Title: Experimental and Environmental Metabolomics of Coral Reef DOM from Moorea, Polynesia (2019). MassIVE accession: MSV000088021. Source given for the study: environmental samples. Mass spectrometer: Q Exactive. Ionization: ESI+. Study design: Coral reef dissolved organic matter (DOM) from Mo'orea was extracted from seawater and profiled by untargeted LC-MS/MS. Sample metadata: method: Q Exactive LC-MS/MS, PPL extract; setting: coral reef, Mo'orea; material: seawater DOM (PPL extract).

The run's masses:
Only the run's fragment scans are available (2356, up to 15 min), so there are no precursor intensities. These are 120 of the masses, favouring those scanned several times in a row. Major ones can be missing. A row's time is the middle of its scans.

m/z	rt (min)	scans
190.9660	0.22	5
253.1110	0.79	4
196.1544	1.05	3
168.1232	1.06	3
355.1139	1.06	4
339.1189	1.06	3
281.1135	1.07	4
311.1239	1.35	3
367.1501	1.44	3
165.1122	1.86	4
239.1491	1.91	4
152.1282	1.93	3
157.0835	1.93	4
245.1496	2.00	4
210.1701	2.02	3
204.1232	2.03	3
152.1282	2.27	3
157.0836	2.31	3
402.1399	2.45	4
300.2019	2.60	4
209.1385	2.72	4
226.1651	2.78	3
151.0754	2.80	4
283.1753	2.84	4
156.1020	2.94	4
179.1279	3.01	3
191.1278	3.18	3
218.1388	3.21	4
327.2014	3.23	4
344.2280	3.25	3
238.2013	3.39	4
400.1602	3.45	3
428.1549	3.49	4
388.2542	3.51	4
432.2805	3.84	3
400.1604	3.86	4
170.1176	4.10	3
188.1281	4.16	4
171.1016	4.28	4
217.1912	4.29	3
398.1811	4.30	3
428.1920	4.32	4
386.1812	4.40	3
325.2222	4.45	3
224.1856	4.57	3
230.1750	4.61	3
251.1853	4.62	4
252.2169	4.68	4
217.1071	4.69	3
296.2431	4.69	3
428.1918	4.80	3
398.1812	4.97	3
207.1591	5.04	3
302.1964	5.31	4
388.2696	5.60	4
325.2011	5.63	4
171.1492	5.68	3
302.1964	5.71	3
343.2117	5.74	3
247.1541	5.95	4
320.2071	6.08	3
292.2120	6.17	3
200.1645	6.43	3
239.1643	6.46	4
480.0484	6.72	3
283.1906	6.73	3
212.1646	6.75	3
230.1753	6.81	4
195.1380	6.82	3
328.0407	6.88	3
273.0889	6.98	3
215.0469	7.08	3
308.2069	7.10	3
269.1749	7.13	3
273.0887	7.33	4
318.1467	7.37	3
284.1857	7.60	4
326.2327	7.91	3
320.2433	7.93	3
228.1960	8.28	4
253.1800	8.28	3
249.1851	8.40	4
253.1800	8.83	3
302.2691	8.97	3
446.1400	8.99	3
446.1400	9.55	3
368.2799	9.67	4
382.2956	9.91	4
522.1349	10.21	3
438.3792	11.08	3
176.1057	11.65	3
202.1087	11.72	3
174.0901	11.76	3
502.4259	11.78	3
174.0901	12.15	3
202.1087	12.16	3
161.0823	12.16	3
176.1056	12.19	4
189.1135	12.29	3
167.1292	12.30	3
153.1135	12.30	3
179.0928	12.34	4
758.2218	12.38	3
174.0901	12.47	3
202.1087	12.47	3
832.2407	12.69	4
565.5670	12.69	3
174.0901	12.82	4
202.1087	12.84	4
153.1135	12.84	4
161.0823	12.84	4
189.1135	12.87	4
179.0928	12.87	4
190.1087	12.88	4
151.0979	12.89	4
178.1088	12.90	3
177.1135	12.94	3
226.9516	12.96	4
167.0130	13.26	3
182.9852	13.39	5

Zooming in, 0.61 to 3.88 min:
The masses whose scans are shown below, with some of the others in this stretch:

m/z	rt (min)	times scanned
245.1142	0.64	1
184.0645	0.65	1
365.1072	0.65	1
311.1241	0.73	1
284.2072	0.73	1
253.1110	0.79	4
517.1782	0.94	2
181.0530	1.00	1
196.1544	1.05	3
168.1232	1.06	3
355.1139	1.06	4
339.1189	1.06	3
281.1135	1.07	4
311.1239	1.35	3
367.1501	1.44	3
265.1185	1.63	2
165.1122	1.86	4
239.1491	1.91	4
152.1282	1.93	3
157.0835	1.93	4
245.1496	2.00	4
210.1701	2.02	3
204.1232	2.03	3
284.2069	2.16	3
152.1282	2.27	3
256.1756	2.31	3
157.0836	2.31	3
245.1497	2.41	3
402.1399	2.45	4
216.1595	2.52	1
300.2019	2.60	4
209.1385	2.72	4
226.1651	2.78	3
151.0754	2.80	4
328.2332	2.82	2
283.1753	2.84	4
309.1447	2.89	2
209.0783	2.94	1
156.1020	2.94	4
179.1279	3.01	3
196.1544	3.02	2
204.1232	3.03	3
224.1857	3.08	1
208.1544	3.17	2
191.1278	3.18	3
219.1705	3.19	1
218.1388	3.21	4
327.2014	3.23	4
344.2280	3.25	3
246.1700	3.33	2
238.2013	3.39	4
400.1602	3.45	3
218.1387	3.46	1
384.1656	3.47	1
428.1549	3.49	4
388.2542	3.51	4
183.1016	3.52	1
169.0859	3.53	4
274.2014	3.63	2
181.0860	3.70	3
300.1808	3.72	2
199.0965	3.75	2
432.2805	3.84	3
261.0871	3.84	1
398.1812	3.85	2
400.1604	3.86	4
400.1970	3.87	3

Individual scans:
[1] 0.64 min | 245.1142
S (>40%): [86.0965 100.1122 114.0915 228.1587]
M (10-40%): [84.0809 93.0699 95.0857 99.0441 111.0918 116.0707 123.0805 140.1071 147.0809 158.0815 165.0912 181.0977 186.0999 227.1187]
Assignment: Neutral losses: CH2O2 + H2O to 181.0977, C5H7NO3 to 116.0707. By mass alone: 165.0912 C10H13O2+, 158.0815 C7H12NO3+, 140.1071 C8H14NO+, 123.0805 C8H11O+, 116.0707 C5H10NO2+, 114.0915 C6H12NO+, 111.0918 C6H11N2+, 100.1122 C6H14N+, 99.0441 C5H7O2+, 95.0857 C7H11+, 93.0699 C7H9+, 86.0965 C5H12N+, 84.0809 C5H10N+. Possible markers: 86.0965 (leucine or isoleucine immonium), 84.0809 (lysine or pipecolate immonium).

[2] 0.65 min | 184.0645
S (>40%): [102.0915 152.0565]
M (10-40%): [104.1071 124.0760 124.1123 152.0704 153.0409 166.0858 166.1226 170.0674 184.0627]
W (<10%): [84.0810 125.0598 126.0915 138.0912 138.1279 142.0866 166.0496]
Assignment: Neutral losses: SO3 to 104.1071. By mass alone: 138.0912 C8H12NO+, 104.1071 C5H14NO+, 102.0915 C5H12NO+. Possible markers: 104.1071 (choline).

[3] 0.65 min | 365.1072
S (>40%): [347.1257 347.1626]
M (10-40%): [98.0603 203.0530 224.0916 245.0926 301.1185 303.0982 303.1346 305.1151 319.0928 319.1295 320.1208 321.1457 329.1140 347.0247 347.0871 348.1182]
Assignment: By mass alone: 98.0603 C5H8NO+.

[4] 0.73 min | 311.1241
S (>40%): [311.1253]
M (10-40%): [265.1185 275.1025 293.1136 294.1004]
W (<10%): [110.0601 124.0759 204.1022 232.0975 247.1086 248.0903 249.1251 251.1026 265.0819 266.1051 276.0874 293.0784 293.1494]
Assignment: Likely formula C14H18N2O6 ([M+H]+, ion C14H19N2O6+). (p = 0.86).
Assigned peaks:
- m/z 110.0601 C6H8NO+
- m/z 124.0759 C7H10NO+
- m/z 204.1022 C12H14NO2+
- m/z 232.0975 C13H14NO3+
- m/z 247.1086 C13H15N2O3+
- m/z 251.1026 C12H15N2O4+
- m/z 265.0819 C12H13N2O5+
- m/z 265.1185 C13H17N2O4+
- m/z 275.1025 C14H15N2O4+
- m/z 276.0874 C14H14NO5+
- m/z 293.1136 C14H17N2O5+
- m/z 311.1253 C14H19N2O6+ precursor

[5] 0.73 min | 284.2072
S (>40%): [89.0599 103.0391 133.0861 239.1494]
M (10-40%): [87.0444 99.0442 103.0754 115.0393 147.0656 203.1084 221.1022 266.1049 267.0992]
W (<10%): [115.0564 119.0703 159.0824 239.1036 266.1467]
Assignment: Likely formula C12H26O6 ([M+NH4]+, ion C12H30NO6+). (p = 0.87).
Assigned peaks:
- m/z 87.0444 C4H7O2+
- m/z 89.0599 C4H9O2+
- m/z 99.0442 C5H7O2+
- m/z 103.0391 C4H7O3+
- m/z 103.0754 C5H11O2+
- m/z 115.0393 C5H7O3+
- m/z 119.0703 C5H11O3+
- m/z 133.0861 C6H13O3+
- m/z 147.0656 C6H11O4+
- m/z 239.1494 C10H23O6+

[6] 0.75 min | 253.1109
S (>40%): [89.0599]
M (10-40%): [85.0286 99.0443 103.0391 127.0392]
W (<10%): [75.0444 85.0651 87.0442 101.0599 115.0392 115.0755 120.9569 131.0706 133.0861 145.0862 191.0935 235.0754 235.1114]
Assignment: Candidate ion formulas, none certain: C10H21O5S+, score 0.27. By mass alone: 145.0862 C7H13O3+, 131.0706 C6H11O3+, 115.0755 C6H11O2+, 103.0391 C4H7O3+, 89.0599 C4H9O2+. Possible markers: 89.0599 (polyethylene glycol unit).

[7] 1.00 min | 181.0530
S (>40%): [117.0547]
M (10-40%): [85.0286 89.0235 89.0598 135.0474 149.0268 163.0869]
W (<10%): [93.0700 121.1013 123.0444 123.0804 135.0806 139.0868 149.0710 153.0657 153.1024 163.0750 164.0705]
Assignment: Likely formula C6H12O4S ([M+H]+, ion C6H13O4S+). (p = 0.89).
Assigned peaks:
- m/z 85.0286 C4H5O2+
- m/z 89.0235 C3H5O3+
- m/z 89.0598 C4H9O2+
- m/z 117.0547 C5H9O3+
- m/z 135.0474 C5H11O2S+
- m/z 149.0268 C5H9O3S+

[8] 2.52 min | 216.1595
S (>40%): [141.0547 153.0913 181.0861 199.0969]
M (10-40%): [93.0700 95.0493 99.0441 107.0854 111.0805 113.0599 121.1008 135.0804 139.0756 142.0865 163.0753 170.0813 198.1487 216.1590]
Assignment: Tentative composition C11H22NO3+. (p = 0.90).
Assigned peaks:
- m/z 93.0700 C7H9+
- m/z 95.0493 C6H7O+
- m/z 99.0441 C5H7O2+
- m/z 107.0854 C8H11+
- m/z 111.0805 C7H11O+
- m/z 113.0599 C6H9O2+
- m/z 121.1008 C9H13+
- m/z 135.0804 C9H11O+
- m/z 139.0756 C8H11O2+
- m/z 153.0913 C9H13O2+
- m/z 198.1487 C11H20NO2+
- m/z 216.1590 C11H22NO3+ precursor

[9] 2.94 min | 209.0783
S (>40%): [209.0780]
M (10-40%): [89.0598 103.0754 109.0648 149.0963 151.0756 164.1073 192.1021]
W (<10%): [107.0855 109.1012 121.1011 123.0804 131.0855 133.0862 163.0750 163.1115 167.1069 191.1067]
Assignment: Tentative composition C9H14NaO4+. (p = 0.64).
Assigned peaks:
- m/z 89.0598 C4H9O2+
- m/z 103.0754 C5H11O2+
- m/z 107.0855 C8H11+
- m/z 109.0648 C7H9O+
- m/z 123.0804 C8H11O+
- m/z 133.0862 C6H13O3+
- m/z 151.0756 C9H11O2+
- m/z 209.0780 C9H14NaO4+ precursor

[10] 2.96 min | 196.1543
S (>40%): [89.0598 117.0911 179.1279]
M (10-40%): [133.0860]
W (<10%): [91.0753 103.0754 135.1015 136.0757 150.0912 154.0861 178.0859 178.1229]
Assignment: Likely 2-[2-(2-Ethoxyethoxy)ethoxy]ethanol, CCOCCOCCOCCO (C8H18O4, [M+NH4]+). (p = 0.73). Likely class: Organooxygen compounds.
Structure candidates for C8H18O4 [M+NH4]+, most likely first:
- 2-[2-(2-Ethoxyethoxy)ethoxy]ethanol, CCOCCOCCOCCO (0.73)
- other (0.27)
Assigned peaks:
- m/z 89.0598 C4H9O2+
- m/z 91.0753 C4H11O2+
- m/z 103.0754 C5H11O2+
- m/z 117.0911 C6H13O2+
- m/z 133.0860 C6H13O3+
- m/z 179.1279 C8H19O4+

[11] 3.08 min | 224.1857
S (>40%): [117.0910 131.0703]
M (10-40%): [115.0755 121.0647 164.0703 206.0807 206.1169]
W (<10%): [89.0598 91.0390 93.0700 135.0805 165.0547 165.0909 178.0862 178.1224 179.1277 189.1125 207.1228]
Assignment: Tentative composition C10H26NO4+. A better scan would help confirm this.

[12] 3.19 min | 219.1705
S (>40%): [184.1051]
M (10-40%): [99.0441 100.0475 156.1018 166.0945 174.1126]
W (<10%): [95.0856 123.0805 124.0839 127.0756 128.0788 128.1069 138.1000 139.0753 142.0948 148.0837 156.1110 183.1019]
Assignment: Likely formula C10H19NO3 ([M+NH4]+, ion C10H23N2O3+). Some main peaks are unassigned, so the spectrum may be mixed.

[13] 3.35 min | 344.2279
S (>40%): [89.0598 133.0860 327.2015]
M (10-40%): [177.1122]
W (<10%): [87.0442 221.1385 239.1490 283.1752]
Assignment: heptaethylene glycol, OCCOCCOCCOCCOCCOCCOCCO; C14H30O8, [M+NH4]+. No standard was run. (p = 0.96). Likely class: Organooxygen compounds.
Structure candidates for C14H30O8 [M+NH4]+, most likely first:
- heptaethylene glycol, OCCOCCOCCOCCOCCOCCOCCO (0.96)
- other (0.04)
Assigned peaks:
- m/z 89.0598 C4H9O2+
- m/z 133.0860 C6H13O3+
- m/z 177.1122 C8H17O4+
- m/z 327.2015 C14H31O8+

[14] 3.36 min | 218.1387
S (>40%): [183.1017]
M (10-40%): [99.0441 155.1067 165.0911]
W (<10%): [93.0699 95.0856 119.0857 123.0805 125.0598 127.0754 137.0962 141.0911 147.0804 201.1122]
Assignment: Likely formula C10H16O4 ([M+NH4]+, ion C10H20NO4+). (p = 0.99).
Structure candidates for C10H16O4 [M+NH4]+, most likely first:
- 6,9-dioxo-decanoic acid, CC(=O)CCC(=O)CCCCC(=O)O (0.12)
- other (0.88)
Assigned peaks:
- m/z 99.0441 C5H7O2+
- m/z 123.0805 C8H11O+
- m/z 127.0754 C7H11O2+
- m/z 137.0962 C9H13O+
- m/z 141.0911 C8H13O2+
- m/z 155.1067 C9H15O2+
- m/z 165.0911 C10H13O2+
- m/z 183.1017 C10H15O3+

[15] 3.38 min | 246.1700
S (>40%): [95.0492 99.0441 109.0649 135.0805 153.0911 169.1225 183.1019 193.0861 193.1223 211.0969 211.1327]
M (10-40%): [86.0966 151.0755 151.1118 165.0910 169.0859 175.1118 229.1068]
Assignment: The ion is C12H24NO4+. (p = 1.00).
Assigned peaks:
- m/z 95.0492 C6H7O+
- m/z 99.0441 C5H7O2+
- m/z 109.0649 C7H9O+
- m/z 135.0805 C9H11O+
- m/z 151.0755 C9H11O2+
- m/z 151.1118 C10H15O+
- m/z 153.0911 C9H13O2+
- m/z 165.0910 C10H13O2+
- m/z 169.0859 C9H13O3+
- m/z 169.1225 C10H17O2+
- m/z 175.1118 C12H15O+
- m/z 183.1019 C10H15O3+
- m/z 193.1223 C12H17O2+
- m/z 211.1327 C12H19O3+

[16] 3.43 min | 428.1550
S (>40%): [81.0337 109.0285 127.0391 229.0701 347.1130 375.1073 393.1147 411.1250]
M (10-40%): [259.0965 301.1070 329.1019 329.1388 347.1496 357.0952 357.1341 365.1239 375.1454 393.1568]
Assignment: Likely formula C19H22O10 ([M+NH4]+, ion C19H26NO10+). (p = 0.97).
Assigned peaks:
- m/z 81.0337 C5H5O+
- m/z 109.0285 C6H5O2+
- m/z 127.0391 C6H7O3+
- m/z 229.0701 C10H13O6+
- m/z 259.0965 C15H15O4+
- m/z 301.1070 C17H17O5+
- m/z 329.1019 C18H17O6+
- m/z 347.1130 C18H19O7+
- m/z 365.1239 C18H21O8+
- m/z 375.1073 C19H19O8+

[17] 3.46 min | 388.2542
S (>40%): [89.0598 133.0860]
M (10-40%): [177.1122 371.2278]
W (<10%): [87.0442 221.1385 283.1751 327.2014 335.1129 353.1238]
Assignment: Octaethylene glycol, OCCOCCOCCOCCOCCOCCOCCOCCO; C16H34O9, [M+NH4]+. No standard was run. (p = 0.91). Likely class: Organooxygen compounds.
Structure candidates for C16H34O9 [M+NH4]+, most likely first:
- Octaethylene glycol, OCCOCCOCCOCCOCCOCCOCCOCCO (0.91)
- other (0.09)
Assigned peaks:
- m/z 89.0598 C4H9O2+
- m/z 133.0860 C6H13O3+
- m/z 177.1122 C8H17O4+
- m/z 371.2278 C16H35O9+

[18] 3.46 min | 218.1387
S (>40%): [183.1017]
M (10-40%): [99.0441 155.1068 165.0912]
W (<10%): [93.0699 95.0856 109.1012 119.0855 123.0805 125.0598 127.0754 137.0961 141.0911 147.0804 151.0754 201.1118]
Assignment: Likely formula C10H16O4 ([M+NH4]+, ion C10H20NO4+). (p = 0.98).
Structure candidates for C10H16O4 [M+NH4]+, most likely first:
- 6,9-dioxo-decanoic acid, CC(=O)CCC(=O)CCCCC(=O)O (0.12)
- other (0.88)
Assigned peaks:
- m/z 95.0856 C7H11+
- m/z 99.0441 C5H7O2+
- m/z 123.0805 C8H11O+
- m/z 125.0598 C7H9O2+
- m/z 127.0754 C7H11O2+
- m/z 137.0961 C9H13O+
- m/z 141.0911 C8H13O2+
- m/z 147.0804 C10H11O+
- m/z 155.1068 C9H15O2+
- m/z 165.0912 C10H13O2+
- m/z 183.1017 C10H15O3+

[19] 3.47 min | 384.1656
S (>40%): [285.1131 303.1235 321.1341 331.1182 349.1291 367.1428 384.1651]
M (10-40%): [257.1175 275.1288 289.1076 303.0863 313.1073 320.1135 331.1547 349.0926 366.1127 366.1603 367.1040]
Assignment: Likely formula C18H22O8 ([M+NH4]+, ion C18H26NO8+). (p = 0.97).
Assigned peaks:
- m/z 257.1175 C16H17O3+
- m/z 275.1288 C16H19O4+
- m/z 285.1131 C17H17O4+
- m/z 289.1076 C16H17O5+
- m/z 303.0863 C16H15O6+
- m/z 303.1235 C17H19O5+
- m/z 313.1073 C18H17O5+
- m/z 320.1135 C16H18NO6+
- m/z 321.1341 C17H21O6+
- m/z 331.1182 C18H19O6+
- m/z 349.1291 C18H21O7+
- m/z 384.1651 C18H26NO8+ precursor

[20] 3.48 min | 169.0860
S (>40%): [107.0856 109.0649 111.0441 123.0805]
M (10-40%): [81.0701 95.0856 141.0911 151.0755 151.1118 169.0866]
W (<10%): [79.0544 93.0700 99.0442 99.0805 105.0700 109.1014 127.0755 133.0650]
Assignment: The ion is C9H13O3+. (p = 1.00).
Structure candidates for C9H12O3 [M+H]+, most likely first:
- 3-methyl-2-(3-oxobutyl)-2H-furan-5-one, CC(=O)CCC1OC(=O)C=C1C (0.18)
- Epoxyoxophorone, CC1(C)CC(=O)C2OC2(C)C1=O (0.04)
- 2-(3-oxobutyl)cyclopentane-1,3-dione, CC(=O)CCC1C(=O)CCC1=O (0.03)
- CC(=O)CCC1=C(C)COC1=O (in silico) (0.03)
- other (0.72)
Assigned peaks:
- m/z 79.0544 C6H7+
- m/z 81.0701 C6H9+
- m/z 95.0856 C7H11+
- m/z 99.0442 C5H7O2+
- m/z 105.0700 C8H9+
- m/z 107.0856 C8H11+
- m/z 109.0649 C7H9O+
- m/z 111.0441 C6H7O2+
- m/z 123.0805 C8H11O+
- m/z 127.0755 C7H11O2+
- m/z 141.0911 C8H13O2+
- m/z 151.0755 C9H11O2+
- m/z 169.0866 C9H13O3+ precursor

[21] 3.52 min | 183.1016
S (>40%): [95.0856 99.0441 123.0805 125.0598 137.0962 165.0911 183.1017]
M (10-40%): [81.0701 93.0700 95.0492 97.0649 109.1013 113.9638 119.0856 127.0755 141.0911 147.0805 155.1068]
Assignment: The ion is C10H15O3+. (p = 1.00).
Assigned peaks:
- m/z 81.0701 C6H9+
- m/z 93.0700 C7H9+
- m/z 95.0492 C6H7O+
- m/z 95.0856 C7H11+
- m/z 97.0649 C6H9O+
- m/z 99.0441 C5H7O2+
- m/z 109.1013 C8H13+
- m/z 119.0856 C9H11+
- m/z 123.0805 C8H11O+
- m/z 125.0598 C7H9O2+
- m/z 127.0755 C7H11O2+
- m/z 137.0962 C9H13O+
- m/z 141.0911 C8H13O2+
- m/z 147.0805 C10H11O+
- m/z 155.1068 C9H15O2+
- m/z 165.0911 C10H13O2+
- m/z 183.1017 C10H15O3+ precursor

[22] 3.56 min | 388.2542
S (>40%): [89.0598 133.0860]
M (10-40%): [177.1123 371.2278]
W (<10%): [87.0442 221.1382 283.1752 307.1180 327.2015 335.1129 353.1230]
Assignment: Octaethylene glycol, OCCOCCOCCOCCOCCOCCOCCOCCO; C16H34O9, [M+NH4]+. No standard was run. (p = 0.91). Likely class: Organooxygen compounds.
Structure candidates for C16H34O9 [M+NH4]+, most likely first:
- Octaethylene glycol, OCCOCCOCCOCCOCCOCCOCCOCCO (0.91)
- other (0.09)
Assigned peaks:
- m/z 87.0442 C4H7O2+
- m/z 89.0598 C4H9O2+
- m/z 133.0860 C6H13O3+
- m/z 177.1123 C8H17O4+
- m/z 371.2278 C16H35O9+

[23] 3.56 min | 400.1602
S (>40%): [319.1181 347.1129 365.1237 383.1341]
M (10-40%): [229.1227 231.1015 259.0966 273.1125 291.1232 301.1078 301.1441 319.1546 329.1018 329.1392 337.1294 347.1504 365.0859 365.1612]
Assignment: The ion is C18H26NO9+. (p = 1.00).
Assigned peaks:
- m/z 229.1227 C15H17O2+
- m/z 231.1015 C14H15O3+
- m/z 259.0966 C15H15O4+
- m/z 273.1125 C16H17O4+
- m/z 291.1232 C16H19O5+
- m/z 301.1078 C17H17O5+
- m/z 319.1181 C17H19O6+
- m/z 329.1018 C18H17O6+
- m/z 337.1294 C17H21O7+
- m/z 347.1129 C18H19O7+
- m/z 365.1237 C18H21O8+
- m/z 383.1341 C18H23O9+

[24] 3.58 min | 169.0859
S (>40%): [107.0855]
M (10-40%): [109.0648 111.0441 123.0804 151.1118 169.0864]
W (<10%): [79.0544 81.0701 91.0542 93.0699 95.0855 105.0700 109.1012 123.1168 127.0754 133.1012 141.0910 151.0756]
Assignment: Likely formula C9H12O3 ([M+H]+, ion C9H13O3+). (p = 0.79).
Assigned peaks:
- m/z 81.0701 C6H9+
- m/z 93.0699 C7H9+
- m/z 107.0855 C8H11+
- m/z 109.0648 C7H9O+
- m/z 111.0441 C6H7O2+
- m/z 123.0804 C8H11O+
- m/z 127.0754 C7H11O2+
- m/z 141.0910 C8H13O2+
- m/z 151.0756 C9H11O2+
- m/z 169.0864 C9H13O3+ precursor

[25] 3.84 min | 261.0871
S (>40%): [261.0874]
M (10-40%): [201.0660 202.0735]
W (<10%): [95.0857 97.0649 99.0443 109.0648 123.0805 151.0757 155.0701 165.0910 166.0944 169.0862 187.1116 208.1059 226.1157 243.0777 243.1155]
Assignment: Tentative composition C13H13N2O4+. The call may need more than this one scan. (p = 0.66).
Structure candidates for C13H12N2O4 [M+H]+, most likely first:
- COc1cc(C=CC(=O)Nc2cnoc2)ccc1O (in silico) (0.06)
- COc1cc(C=CC(=O)Nc2ccon2)ccc1O (in silico) (0.05)
- other (0.89)
Assigned peaks:
- m/z 97.0649 C6H9O+
- m/z 99.0443 C5H7O2+
- m/z 109.0648 C7H9O+
- m/z 151.0757 C9H11O2+
- m/z 165.0910 C10H13O2+
- m/z 201.0660 C11H9N2O2+
- m/z 202.0735 C11H10N2O2+•
- m/z 261.0874 C13H13N2O4+ precursor

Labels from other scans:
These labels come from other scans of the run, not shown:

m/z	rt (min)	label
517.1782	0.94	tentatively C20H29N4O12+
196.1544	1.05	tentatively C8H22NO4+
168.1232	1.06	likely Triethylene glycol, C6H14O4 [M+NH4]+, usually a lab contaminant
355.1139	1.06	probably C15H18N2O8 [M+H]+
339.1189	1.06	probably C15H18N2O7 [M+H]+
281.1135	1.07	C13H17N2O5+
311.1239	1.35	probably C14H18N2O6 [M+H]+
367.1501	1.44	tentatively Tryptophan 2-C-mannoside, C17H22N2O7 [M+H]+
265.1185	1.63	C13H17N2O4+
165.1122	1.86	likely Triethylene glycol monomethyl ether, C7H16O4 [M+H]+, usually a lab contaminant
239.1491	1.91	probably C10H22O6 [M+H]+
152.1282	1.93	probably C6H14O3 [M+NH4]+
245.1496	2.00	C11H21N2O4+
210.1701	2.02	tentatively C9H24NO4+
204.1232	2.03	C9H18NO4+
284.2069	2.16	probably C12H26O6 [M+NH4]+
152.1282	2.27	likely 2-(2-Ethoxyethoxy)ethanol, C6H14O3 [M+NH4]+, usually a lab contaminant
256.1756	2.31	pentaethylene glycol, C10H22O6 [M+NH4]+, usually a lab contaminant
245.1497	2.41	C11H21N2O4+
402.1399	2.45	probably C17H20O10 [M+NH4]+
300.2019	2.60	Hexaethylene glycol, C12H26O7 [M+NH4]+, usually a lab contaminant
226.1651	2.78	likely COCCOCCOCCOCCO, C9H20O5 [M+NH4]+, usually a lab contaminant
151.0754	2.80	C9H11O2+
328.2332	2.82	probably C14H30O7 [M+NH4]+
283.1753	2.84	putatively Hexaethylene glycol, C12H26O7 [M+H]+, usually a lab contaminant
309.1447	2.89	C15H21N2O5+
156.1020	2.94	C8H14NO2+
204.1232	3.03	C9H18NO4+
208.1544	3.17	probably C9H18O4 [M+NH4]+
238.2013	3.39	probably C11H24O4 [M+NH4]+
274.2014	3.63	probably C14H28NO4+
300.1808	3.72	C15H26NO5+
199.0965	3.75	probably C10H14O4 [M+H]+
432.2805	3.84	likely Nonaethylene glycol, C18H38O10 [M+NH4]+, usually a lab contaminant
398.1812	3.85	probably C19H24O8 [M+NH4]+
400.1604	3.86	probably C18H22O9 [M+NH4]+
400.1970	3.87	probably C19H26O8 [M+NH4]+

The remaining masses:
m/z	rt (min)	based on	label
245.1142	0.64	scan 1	not assigned
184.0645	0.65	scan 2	not assigned
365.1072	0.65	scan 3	not assigned
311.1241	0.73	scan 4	probably C14H18N2O6 [M+H]+
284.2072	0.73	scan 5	probably C12H26O6 [M+NH4]+
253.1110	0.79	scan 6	not assigned
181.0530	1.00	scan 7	probably C6H12O4S [M+H]+
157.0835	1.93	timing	probably [M+Na]+ of the molecule that gives 152.1282 (C6H14O3)
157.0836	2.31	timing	probably [M+Na]+ of the molecule that gives 152.1282 (likely 2-(2-Ethoxyethoxy)ethanol), usually a lab contaminant
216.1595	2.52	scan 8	tentatively C11H22NO3+
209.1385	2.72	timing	probably [M+H]+ of the molecule that gives 226.1651 (likely COCCOCCOCCOCCO), usually a lab contaminant
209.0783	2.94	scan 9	tentatively C9H14NaO4+
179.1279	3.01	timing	probably [M+H]+ of the molecule that gives 196.1544 (likely 2-[2-(2-Ethoxyethoxy)ethoxy]ethanol), usually a lab contaminant
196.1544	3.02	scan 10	likely 2-[2-(2-Ethoxyethoxy)ethoxy]ethanol, C8H18O4 [M+NH4]+, usually a lab contaminant
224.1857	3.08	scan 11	tentatively C10H26NO4+
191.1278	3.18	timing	probably [M+H]+ of the molecule that gives 208.1544 (C9H18O4)
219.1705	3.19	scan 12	probably C10H19NO3 [M+NH4]+ (the spectrum may be mixed)
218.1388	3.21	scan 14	probably C10H16O4 [M+NH4]+
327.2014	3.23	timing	probably [M+H]+ of the molecule that gives 344.2280 (heptaethylene glycol), usually a lab contaminant
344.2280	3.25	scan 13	heptaethylene glycol, C14H30O8 [M+NH4]+, usually a lab contaminant
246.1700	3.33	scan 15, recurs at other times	C12H24NO4+ (perhaps background, or a peak's tail)
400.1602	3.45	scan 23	C18H26NO9+
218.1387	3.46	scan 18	probably C10H16O4 [M+NH4]+
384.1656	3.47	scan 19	probably C18H22O8 [M+NH4]+
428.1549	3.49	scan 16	probably C19H22O10 [M+NH4]+
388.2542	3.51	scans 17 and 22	Octaethylene glycol, C16H34O9 [M+NH4]+, usually a lab contaminant
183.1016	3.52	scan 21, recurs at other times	C10H15O3+ (perhaps background, or a peak's tail)
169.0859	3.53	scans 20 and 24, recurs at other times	probably C9H12O3 [M+H]+ (perhaps background, or a peak's tail)
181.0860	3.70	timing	probably [M+H-H2O]+ of the molecule that gives 199.0965 (C10H14O4)
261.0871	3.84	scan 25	tentatively C13H13N2O4+

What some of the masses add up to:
- At 1.93 min, 2 masses probably come from one molecule, C6H14O3: 152.1282 [M+NH4]+ and 157.0835 [M+Na]+.
- At 2.27 min, 2 masses probably come from one molecule, likely 2-(2-Ethoxyethoxy)ethanol (C6H14O3), usually a lab contaminant: 152.1282 [M+NH4]+ and 157.0836 [M+Na]+.
- At 2.78 min, 2 masses probably come from one molecule, likely COCCOCCOCCOCCO (C9H20O5), usually a lab contaminant: 226.1651 [M+NH4]+ and 209.1385 [M+H]+.
- At 3.02 min, 2 masses probably come from one molecule, likely 2-[2-(2-Ethoxyethoxy)ethoxy]ethanol (C8H18O4), usually a lab contaminant: 196.1544 [M+NH4]+ and 179.1279 [M+H]+.
- At 3.17 min, 2 masses probably come from one molecule, C9H18O4: 208.1544 [M+NH4]+ and 191.1278 [M+H]+.
- At 3.25 min, 2 masses probably come from one molecule, heptaethylene glycol (C14H30O8), usually a lab contaminant: 344.2280 [M+NH4]+ and 327.2014 [M+H]+.
- At 3.75 min, 2 masses probably come from one molecule, C10H14O4: 199.0965 [M+H]+ and 181.0860 [M+H-H2O]+.